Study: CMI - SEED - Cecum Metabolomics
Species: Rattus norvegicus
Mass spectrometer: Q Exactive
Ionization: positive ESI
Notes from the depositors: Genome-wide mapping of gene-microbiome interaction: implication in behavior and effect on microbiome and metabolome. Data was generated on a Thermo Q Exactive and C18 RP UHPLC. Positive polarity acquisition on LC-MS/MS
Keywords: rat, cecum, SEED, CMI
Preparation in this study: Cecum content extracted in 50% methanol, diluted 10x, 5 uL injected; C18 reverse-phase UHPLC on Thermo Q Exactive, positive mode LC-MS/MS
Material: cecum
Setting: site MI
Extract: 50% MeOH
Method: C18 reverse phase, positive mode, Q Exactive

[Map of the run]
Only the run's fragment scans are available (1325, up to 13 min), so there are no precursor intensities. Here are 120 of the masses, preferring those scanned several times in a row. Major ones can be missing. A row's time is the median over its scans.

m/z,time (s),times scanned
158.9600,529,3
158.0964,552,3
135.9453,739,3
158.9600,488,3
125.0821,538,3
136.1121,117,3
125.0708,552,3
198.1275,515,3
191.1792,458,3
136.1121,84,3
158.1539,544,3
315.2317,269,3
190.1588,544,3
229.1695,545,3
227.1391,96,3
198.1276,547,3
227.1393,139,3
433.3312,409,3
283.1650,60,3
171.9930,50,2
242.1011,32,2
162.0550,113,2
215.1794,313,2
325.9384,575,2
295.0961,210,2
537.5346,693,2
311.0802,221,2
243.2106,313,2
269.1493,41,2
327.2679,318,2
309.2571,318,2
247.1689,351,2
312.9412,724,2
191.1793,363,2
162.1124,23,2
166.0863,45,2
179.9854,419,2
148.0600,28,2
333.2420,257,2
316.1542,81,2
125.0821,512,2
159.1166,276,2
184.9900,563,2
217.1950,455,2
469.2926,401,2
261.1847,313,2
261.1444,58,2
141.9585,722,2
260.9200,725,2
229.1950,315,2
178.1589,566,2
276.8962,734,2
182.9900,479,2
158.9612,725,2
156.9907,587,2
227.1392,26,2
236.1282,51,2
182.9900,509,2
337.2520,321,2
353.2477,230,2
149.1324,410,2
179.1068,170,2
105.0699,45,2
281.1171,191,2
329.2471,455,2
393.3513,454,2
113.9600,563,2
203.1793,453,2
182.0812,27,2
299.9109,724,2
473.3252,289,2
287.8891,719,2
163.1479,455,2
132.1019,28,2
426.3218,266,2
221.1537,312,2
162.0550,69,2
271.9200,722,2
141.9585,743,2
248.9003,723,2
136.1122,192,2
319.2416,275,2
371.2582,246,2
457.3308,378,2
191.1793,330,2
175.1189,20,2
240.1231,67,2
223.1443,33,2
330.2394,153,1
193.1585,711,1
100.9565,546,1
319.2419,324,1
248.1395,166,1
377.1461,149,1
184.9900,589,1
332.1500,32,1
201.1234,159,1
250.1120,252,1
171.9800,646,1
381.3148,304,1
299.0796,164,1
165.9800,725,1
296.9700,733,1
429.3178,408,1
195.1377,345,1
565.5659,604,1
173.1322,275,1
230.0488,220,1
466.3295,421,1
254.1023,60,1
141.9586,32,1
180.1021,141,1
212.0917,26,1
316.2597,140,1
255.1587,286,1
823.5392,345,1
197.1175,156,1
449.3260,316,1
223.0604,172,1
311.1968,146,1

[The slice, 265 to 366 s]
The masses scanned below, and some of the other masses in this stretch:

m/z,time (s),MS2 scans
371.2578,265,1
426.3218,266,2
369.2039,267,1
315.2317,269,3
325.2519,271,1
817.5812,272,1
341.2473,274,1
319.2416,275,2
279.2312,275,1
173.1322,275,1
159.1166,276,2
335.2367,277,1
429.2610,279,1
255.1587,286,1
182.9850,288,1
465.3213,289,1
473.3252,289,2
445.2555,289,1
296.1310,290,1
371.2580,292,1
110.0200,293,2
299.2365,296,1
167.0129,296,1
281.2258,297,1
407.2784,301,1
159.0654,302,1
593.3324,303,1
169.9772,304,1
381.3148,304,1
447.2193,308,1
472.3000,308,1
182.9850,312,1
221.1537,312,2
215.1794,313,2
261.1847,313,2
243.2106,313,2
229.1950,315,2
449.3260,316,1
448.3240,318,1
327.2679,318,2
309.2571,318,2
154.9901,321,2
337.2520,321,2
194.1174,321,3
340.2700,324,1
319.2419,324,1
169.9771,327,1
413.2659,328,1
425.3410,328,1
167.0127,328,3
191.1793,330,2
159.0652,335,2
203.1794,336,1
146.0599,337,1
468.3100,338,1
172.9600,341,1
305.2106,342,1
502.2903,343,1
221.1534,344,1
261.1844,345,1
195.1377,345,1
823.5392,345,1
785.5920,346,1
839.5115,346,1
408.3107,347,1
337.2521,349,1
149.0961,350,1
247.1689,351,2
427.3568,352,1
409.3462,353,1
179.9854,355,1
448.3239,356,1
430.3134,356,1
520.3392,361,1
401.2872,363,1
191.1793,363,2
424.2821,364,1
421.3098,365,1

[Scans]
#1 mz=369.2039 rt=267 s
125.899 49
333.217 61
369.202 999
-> Ion formula probably C21H30NaO4+. This ion alone may not settle the call.

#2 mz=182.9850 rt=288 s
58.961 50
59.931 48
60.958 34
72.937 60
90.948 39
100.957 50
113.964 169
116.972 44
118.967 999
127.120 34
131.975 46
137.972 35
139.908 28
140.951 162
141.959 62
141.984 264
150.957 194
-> Likely inorganic or metal-containing ion. Confidence 0.80.

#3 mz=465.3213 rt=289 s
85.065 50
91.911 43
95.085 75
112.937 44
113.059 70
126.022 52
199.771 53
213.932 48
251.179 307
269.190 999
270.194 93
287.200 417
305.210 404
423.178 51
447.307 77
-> Likely formula C27H44O6 ([M+H]+, ion C27H45O6+). Confidence 0.90. Class: Steroids and steroid derivatives. A better scan would help confirm this.
Assigned peaks: 305.210 C19H29O3+ | 287.200 C19H27O2+ | 251.179 C19H23+ | 113.059 C6H9O2+ | 95.085 C7H11+ | 85.065 C5H9O+
Structure candidates for C27H44O6 [M+H]+, most likely first: 21% atroviolacegenin, CC1C2C(CC3C4CC(O)C5CC(O)C(O)CC5(C)C4CCC32C)OC12CCC(CO)CO2 | 79% none of these

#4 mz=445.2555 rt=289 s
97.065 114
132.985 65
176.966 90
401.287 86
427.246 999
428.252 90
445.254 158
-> Ion formula probably C24H38NaO6+. Confidence 0.88.
Assigned peaks: 445.254 precursor | 427.246 C24H36NaO5+ (loss of H2O) | 97.065 C6H9O+

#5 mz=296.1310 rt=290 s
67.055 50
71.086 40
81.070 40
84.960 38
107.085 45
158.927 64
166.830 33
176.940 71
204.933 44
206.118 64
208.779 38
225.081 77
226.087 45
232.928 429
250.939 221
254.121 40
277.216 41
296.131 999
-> Fragments with one fitting formula: 107.085 C8H11+, 81.070 C6H9+, 71.086 C5H11+, 67.055 C5H7+.

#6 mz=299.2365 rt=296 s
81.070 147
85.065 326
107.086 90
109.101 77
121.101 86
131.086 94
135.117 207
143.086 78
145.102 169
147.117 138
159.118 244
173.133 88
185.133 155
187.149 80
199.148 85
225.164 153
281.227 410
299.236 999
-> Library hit: pregnenolone; C21H32O2; [M+H-H2O]+; CC(=O)C1CCC2C3CC=C4CC(O)CCC4(C)C3CCC12C. Regioisomers cannot be ruled out by MS2. Compound class: Lipids and lipid-like molecules / Steroids and steroid derivatives.
Assigned peaks: 299.236 precursor | 281.227 C21H29+ (loss of H2O) | 225.164 C17H21+ (loss of C4H10O) | 199.148 C15H19+ | 187.149 C14H19+ | 185.133 C14H17+ | 173.133 C13H17+ | 159.118 C12H15+ | 147.117 C11H15+ | 145.102 C11H13+ | 143.086 C11H11+ | 135.117 C10H15+ | 131.086 C10H11+ | 121.101 C9H13+ | 109.101 C8H13+ | 107.086 C8H11+ | 85.065 C5H9O+ | 81.070 C6H9+

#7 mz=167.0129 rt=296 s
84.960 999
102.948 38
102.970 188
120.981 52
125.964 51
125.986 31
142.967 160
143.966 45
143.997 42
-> Likely inorganic or metal-containing ion. Confidence 0.80.

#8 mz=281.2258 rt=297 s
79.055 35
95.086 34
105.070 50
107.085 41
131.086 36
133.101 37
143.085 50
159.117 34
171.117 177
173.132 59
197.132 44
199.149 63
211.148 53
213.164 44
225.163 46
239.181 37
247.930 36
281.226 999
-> Appears at about the same time as scan 6, and together they fit one molecule, C21H32O2, as [M+H-H2O]+ there and [M+H-2H2O]+ here. The ion is then C21H29+.
Assigned peaks: 281.226 precursor | 225.163 C17H21+ (loss of C4H8) | 213.164 C16H21+ (loss of C5H8) | 211.148 C16H19+ (loss of C5H10) | 199.149 C15H19+ (loss of C6H10) | 197.132 C15H17+ (loss of C6H12) | 173.132 C13H17+ | 171.117 C13H15+ | 159.117 C12H15+ | 143.085 C11H11+ | 133.101 C10H13+ | 131.086 C10H11+ | 107.085 C8H11+ | 105.070 C8H9+ | 95.086 C7H11+ | 79.055 C6H7+
Structure candidates for C21H28 [M+H]+, most likely first: 8% C=C1CCC2C3CC=C4C=C(C)CCC4(C)C3=CCC12C | 6% C=C1C=C2C=CC3C4=CCC(C)C4(C)CCC3C2(C)CC1 | 86% none of these

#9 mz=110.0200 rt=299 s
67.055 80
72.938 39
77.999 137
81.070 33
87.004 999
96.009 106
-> Likely inorganic or metal-containing ion. A better scan would help confirm this. Confidence 0.90.

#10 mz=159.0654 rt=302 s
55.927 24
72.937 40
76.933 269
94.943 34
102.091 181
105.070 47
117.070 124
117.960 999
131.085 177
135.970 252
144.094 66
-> Likely inorganic or metal-containing ion. A better scan would help confirm this. Confidence 0.78.

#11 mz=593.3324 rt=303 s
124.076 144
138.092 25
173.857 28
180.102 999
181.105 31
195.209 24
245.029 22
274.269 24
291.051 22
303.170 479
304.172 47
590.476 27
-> Tentatively Urobilinogen, CCC1=C(C)C(Cc2[nH]c(Cc3[nH]c(CC4NC(=O)C(C)=C4CC)c(C)c3CCC(=O)O)c(CCC(=O)O)c2C)NC1=O (C33H44N4O6, [M+H]+). Confidence 0.62. Class: Tetrapyrroles and derivatives.
Assigned peaks: 303.170 C17H23N2O3+ | 180.102 C10H14NO2+ | 124.076 C7H10NO+
Structure candidates for C33H44N4O6 [M+H]+, most likely first: 62% Urobilinogen, CCC1=C(C)C(Cc2[nH]c(Cc3[nH]c(CC4NC(=O)C(C)=C4CC)c(C)c3CCC(=O)O)c(CCC(=O)O)c2C)NC1=O | 6% CCC1=C(C)C(Cc2[nH]c(Cc3[nH]c(CC4NC(=O)C(CC)=C4C)c(C)c3CCC(=O)O)c(CCC(=O)O)c2C)NC1=O | 32% none of these

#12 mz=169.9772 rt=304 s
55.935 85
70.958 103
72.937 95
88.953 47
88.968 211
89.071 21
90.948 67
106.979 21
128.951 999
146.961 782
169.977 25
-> Likely inorganic or metal-containing ion. Confidence 0.80.

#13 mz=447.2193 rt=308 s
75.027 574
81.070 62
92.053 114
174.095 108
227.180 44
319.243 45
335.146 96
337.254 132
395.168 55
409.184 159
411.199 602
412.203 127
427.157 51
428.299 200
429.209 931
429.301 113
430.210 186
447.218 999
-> Neutral losses: H2O to 429.209, 2 H2O to 411.199. Candidate ion formulas, none certain: C25H35O5S+ 0.83. Under C25H35O5S+: assigned ions: 429.209 C25H33O4S+, 411.199 C25H31O3S+, 395.168 C24H27O3S+, 337.254 C24H33O+, 335.146 C22H23OS+, 319.243 C24H31+, 227.180 C17H23+, 81.070 C6H9+, 75.027 C3H7S+.

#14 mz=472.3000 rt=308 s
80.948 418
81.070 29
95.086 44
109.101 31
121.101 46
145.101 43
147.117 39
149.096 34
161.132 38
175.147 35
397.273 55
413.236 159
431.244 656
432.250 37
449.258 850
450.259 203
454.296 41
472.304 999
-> Fragments with one fitting formula: 145.101 C11H13+, 121.101 C9H13+, 95.086 C7H11+.

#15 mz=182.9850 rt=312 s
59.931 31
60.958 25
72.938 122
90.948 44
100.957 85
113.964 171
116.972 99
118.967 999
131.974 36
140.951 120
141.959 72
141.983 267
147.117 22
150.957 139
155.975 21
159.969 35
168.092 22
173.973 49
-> Likely inorganic or metal-containing ion. Confidence 0.80.

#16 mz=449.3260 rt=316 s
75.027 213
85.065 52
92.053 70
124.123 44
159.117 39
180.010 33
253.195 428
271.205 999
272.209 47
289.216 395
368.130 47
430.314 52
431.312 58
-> Ion formula probably C27H45O5+. This spectrum alone may not be enough to confirm it. Confidence 0.67.
Assigned peaks: 289.216 C19H29O2+ | 271.205 C19H27O+ | 85.065 C5H9O+
Structure candidates, most likely first: 11% CC(CCCC(C)C1C(O)CC2C3C(O)CC4CC(O)CCC4(C)C3CC(O)C21C)C(=O)O as [M+H-H2O]+ | 3% C=CCC1C(O)C2C(CC(O)C3(C)C(C(C)CCC(=O)O)CCC23)C2(C)CCC(O)CC12 as [M+H]+ | 86% none of these

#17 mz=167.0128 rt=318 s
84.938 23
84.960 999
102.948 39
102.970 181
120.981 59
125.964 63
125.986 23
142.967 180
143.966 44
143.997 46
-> Likely inorganic or metal-containing ion. Confidence 0.80.

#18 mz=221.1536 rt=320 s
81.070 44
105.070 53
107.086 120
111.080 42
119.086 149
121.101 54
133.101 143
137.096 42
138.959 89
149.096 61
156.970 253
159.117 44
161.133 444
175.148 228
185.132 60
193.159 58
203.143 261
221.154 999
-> Likely formula C14H20O2 ([M+H]+, ion C14H21O2+). Confidence 0.88.
Assigned peaks: 221.154 precursor | 203.143 C14H19O+ (loss of H2O) | 193.159 C13H21O+ (loss of CO) | 185.132 C14H17+ (loss of 2 H2O) | 175.148 C13H19+ (loss of CH2O2) | 161.133 C12H17+ (loss of C2H4O2) | 159.117 C12H15+ (loss of C2H6O2) | 149.096 C10H13O+ (loss of C4H8O) | 137.096 C9H13O+ (loss of C5H8O) | 133.101 C10H13+ (loss of C4H8O2) | 121.101 C9H13+ | 119.086 C9H11+ | 111.080 C7H11O+ | 107.086 C8H11+ | 105.070 C8H9+ | 81.070 C6H9+
Structure candidates for C14H20O2 [M+H]+, most likely first: 10% C=C1CCCC2(C)CC3OC(=O)CC3CC12 | 90% none of these

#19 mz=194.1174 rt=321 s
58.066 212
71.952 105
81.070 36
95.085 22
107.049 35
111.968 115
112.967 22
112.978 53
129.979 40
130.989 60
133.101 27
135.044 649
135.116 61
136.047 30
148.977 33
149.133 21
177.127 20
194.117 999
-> Likely formula C11H16NO2 ([M]+, ion C11H16NO2+). Confidence 0.80.
Assigned peaks: 194.117 precursor | 135.116 C10H15+ (loss of CHNO2) | 135.044 C8H7O2+ (loss of C3H9N) | 133.101 C10H13+ (loss of CH3NO2) | 107.049 C7H7O+ (loss of C4H9NO) | 81.070 C6H9+ | 58.066 C3H8N+
Structure candidates for C11H16NO2 [M]+, most likely first: 48% (4-carboxyphenyl)methyl-trimethylazanium, C[N+](C)(C)Cc1ccc(C(=O)O)cc1 | 3% (3-carboxyphenyl)methyl-trimethylazanium, C[N+](C)(C)Cc1cccc(C(=O)O)c1 | 49% none of these

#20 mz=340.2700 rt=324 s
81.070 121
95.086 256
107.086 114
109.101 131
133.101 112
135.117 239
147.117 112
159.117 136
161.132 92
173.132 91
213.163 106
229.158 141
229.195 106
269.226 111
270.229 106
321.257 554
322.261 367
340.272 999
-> Neutral losses: H2O to 322.261. Fragments with one fitting formula: 173.132 C13H17+, 135.117 C10H15+, 133.101 C10H13+, 109.101 C8H13+, 107.086 C8H11+, 95.086 C7H11+, 81.070 C6H9+.

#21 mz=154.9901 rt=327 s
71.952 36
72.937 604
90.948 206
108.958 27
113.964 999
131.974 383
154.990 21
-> Likely inorganic or metal-containing ion. Confidence 0.80.

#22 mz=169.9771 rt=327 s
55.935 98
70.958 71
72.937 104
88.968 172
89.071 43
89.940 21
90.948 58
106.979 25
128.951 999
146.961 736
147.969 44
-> Likely inorganic or metal-containing ion. Confidence 0.80.

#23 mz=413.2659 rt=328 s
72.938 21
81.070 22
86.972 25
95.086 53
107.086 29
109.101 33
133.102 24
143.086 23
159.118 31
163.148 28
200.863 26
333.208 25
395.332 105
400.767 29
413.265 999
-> Likely formula C24H38O4 ([M+Na]+, ion C24H38NaO4+). Confidence 0.70.
Assigned peaks: 413.265 precursor | 163.148 C12H19+ | 159.118 C12H15+ | 143.086 C11H11+ | 133.102 C10H13+ | 109.101 C8H13+ | 107.086 C8H11+ | 95.086 C7H11+ | 81.070 C6H9+
Structure candidates for C24H38O4 [M+Na]+, most likely first: 23% 3a,7k-chenodeoxy-cholic-acid, CC(CCC(=O)O)C1CCC2C3C(=O)CC4CC(O)CCC4(C)C3CCC12C | 77% none of these

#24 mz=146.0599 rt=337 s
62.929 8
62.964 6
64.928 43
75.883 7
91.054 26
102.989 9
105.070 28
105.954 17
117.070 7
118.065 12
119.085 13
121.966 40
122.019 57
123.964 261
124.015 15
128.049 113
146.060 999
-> The ion is C9H8NO+.

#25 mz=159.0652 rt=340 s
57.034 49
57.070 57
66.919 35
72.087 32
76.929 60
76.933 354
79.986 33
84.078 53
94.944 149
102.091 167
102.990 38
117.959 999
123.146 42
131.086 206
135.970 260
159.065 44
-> Likely inorganic or metal-containing ion. Confidence 0.80.

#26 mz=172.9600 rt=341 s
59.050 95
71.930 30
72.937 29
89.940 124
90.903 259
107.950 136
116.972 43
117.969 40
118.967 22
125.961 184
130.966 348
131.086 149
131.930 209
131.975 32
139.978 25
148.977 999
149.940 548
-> Likely inorganic or metal-containing ion. Confidence 0.80.

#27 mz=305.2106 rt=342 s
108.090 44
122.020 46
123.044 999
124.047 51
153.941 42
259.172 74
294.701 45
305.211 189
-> Ion formula probably C19H29O3+. This ion alone may not settle the call. Confidence 0.86.
Assigned peaks: 305.211 precursor | 123.044 C7H7O2+

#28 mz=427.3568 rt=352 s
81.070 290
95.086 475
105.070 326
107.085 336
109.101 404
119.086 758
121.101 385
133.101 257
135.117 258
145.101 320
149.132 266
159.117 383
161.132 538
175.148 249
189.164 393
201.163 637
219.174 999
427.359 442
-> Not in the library, but it fragments like 3-Hydroxy-11-ursen-28,13-olide (CC1CCC23CCC4(C)C5(C)CCC6C(C)(C)C(O)CCC6(C)C5C=CC4(OC2=O)C3C1C) offset by -27.9949 = -CO. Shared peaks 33, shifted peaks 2. So [M+H]+ of C29H46O2. Treat the relationship as a lead only.
Assigned peaks: 427.359 precursor | 219.174 C15H23O+ | 201.163 C15H21+ | 189.164 C14H21+ | 175.148 C13H19+ | 161.132 C12H17+ | 159.117 C12H15+ | 149.132 C11H17+ | 145.101 C11H13+ | 135.117 C10H15+ | 133.101 C10H13+ | 121.101 C9H13+ | 119.086 C9H11+ | 109.101 C8H13+ | 107.085 C8H11+ | 105.070 C8H9+ | 95.086 C7H11+ | 81.070 C6H9+

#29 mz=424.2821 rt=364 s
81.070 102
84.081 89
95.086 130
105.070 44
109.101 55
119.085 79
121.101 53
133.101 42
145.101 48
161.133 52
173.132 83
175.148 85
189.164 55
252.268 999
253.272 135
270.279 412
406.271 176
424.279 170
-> Likely formula C20H42NO6P ([M+H]+, ion C20H43NO6P+). Confidence 0.86. Class: Glycerophospholipids.
Assigned peaks: 424.279 precursor | 406.271 C20H41NO5P+ (loss of H2O) | 270.279 C17H36NO+ | 252.268 C17H34N+ | 189.164 C14H21+ | 175.148 C13H19+ | 173.132 C13H17+ | 161.133 C12H17+ | 145.101 C11H13+ | 133.101 C10H13+ | 121.101 C9H13+ | 119.085 C9H11+ | 109.101 C8H13+ | 105.070 C8H9+ | 95.086 C7H11+ | 84.081 C5H10N+ | 81.070 C6H9+

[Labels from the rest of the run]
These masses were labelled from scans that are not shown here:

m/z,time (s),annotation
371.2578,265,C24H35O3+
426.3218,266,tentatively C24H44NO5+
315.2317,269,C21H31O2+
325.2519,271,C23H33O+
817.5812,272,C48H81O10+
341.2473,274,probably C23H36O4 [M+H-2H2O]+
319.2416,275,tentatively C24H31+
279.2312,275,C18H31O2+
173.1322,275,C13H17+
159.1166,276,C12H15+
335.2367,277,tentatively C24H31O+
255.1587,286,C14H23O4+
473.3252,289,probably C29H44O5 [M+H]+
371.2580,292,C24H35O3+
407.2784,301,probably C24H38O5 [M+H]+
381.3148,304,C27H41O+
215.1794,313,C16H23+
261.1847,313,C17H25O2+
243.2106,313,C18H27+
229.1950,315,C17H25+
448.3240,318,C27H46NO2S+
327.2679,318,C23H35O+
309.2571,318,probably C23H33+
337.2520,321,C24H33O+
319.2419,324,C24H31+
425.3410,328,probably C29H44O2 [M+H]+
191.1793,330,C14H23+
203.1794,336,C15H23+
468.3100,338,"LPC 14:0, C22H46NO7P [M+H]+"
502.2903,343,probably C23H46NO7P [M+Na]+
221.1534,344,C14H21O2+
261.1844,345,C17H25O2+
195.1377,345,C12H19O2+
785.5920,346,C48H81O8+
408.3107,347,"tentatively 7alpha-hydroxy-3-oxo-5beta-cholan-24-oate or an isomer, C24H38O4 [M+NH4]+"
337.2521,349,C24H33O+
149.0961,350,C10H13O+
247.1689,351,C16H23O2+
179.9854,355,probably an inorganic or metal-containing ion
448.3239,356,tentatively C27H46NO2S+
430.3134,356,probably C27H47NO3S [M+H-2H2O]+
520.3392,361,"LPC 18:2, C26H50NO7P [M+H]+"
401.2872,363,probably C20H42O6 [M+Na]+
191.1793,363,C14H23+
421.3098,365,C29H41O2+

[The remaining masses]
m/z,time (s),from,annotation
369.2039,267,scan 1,tentatively C21H30NaO4+
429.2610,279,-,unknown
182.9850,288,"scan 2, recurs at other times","probably an inorganic or metal-containing ion (perhaps background, or a peak's tail)"
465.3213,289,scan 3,probably C27H44O6 [M+H]+
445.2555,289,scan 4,tentatively C24H38NaO6+
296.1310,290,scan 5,unknown
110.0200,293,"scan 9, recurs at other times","probably an inorganic or metal-containing ion (perhaps background, or a peak's tail)"
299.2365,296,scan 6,"putatively pregnenolone, C21H32O2 [M+H-H2O]+"
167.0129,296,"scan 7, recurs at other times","probably an inorganic or metal-containing ion (perhaps background, or a peak's tail)"
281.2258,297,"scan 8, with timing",probably [M+H-2H2O]+ of the molecule that gives 299.2365 (putatively pregnenolone)
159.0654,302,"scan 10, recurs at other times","probably an inorganic or metal-containing ion (perhaps background, or a peak's tail)"
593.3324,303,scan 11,"tentatively Urobilinogen, C33H44N4O6 [M+H]+"
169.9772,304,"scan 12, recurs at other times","probably an inorganic or metal-containing ion (perhaps background, or a peak's tail)"
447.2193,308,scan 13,unknown
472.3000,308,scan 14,unknown
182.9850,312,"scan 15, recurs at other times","probably an inorganic or metal-containing ion (perhaps background, or a peak's tail)"
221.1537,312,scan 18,probably C14H20O2 [M+H]+
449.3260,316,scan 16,tentatively C27H45O5+
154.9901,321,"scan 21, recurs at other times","probably an inorganic or metal-containing ion (perhaps background, or a peak's tail)"
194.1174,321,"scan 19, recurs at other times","probably C11H16NO2 [M]+ (perhaps background, or a peak's tail)"
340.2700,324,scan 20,unknown
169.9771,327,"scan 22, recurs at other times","probably an inorganic or metal-containing ion (perhaps background, or a peak's tail)"
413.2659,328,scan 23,probably C24H38O4 [M+Na]+
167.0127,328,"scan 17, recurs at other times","probably an inorganic or metal-containing ion (perhaps background, or a peak's tail)"
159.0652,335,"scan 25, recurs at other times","probably an inorganic or metal-containing ion (perhaps background, or a peak's tail)"
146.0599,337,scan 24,probably C9H8NO+
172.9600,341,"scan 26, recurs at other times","probably an inorganic or metal-containing ion (perhaps background, or a peak's tail)"
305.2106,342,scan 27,tentatively C19H29O3+
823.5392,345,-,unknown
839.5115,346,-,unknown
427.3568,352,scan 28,probably C29H46O2 [M+H]+
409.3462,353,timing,probably [M+H-H2O]+ of the molecule that gives 427.3568 (C29H46O2)
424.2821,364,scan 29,probably C20H42NO6P [M+H]+

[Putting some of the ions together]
- At 296 s, 2 masses probably come from one molecule, putatively pregnenolone (C21H32O2): 299.2365 [M+H-H2O]+ and 281.2258 [M+H-2H2O]+.
- At 352 s, 2 masses probably come from one molecule, C29H46O2: 427.3568 [M+H]+ and 409.3462 [M+H-H2O]+.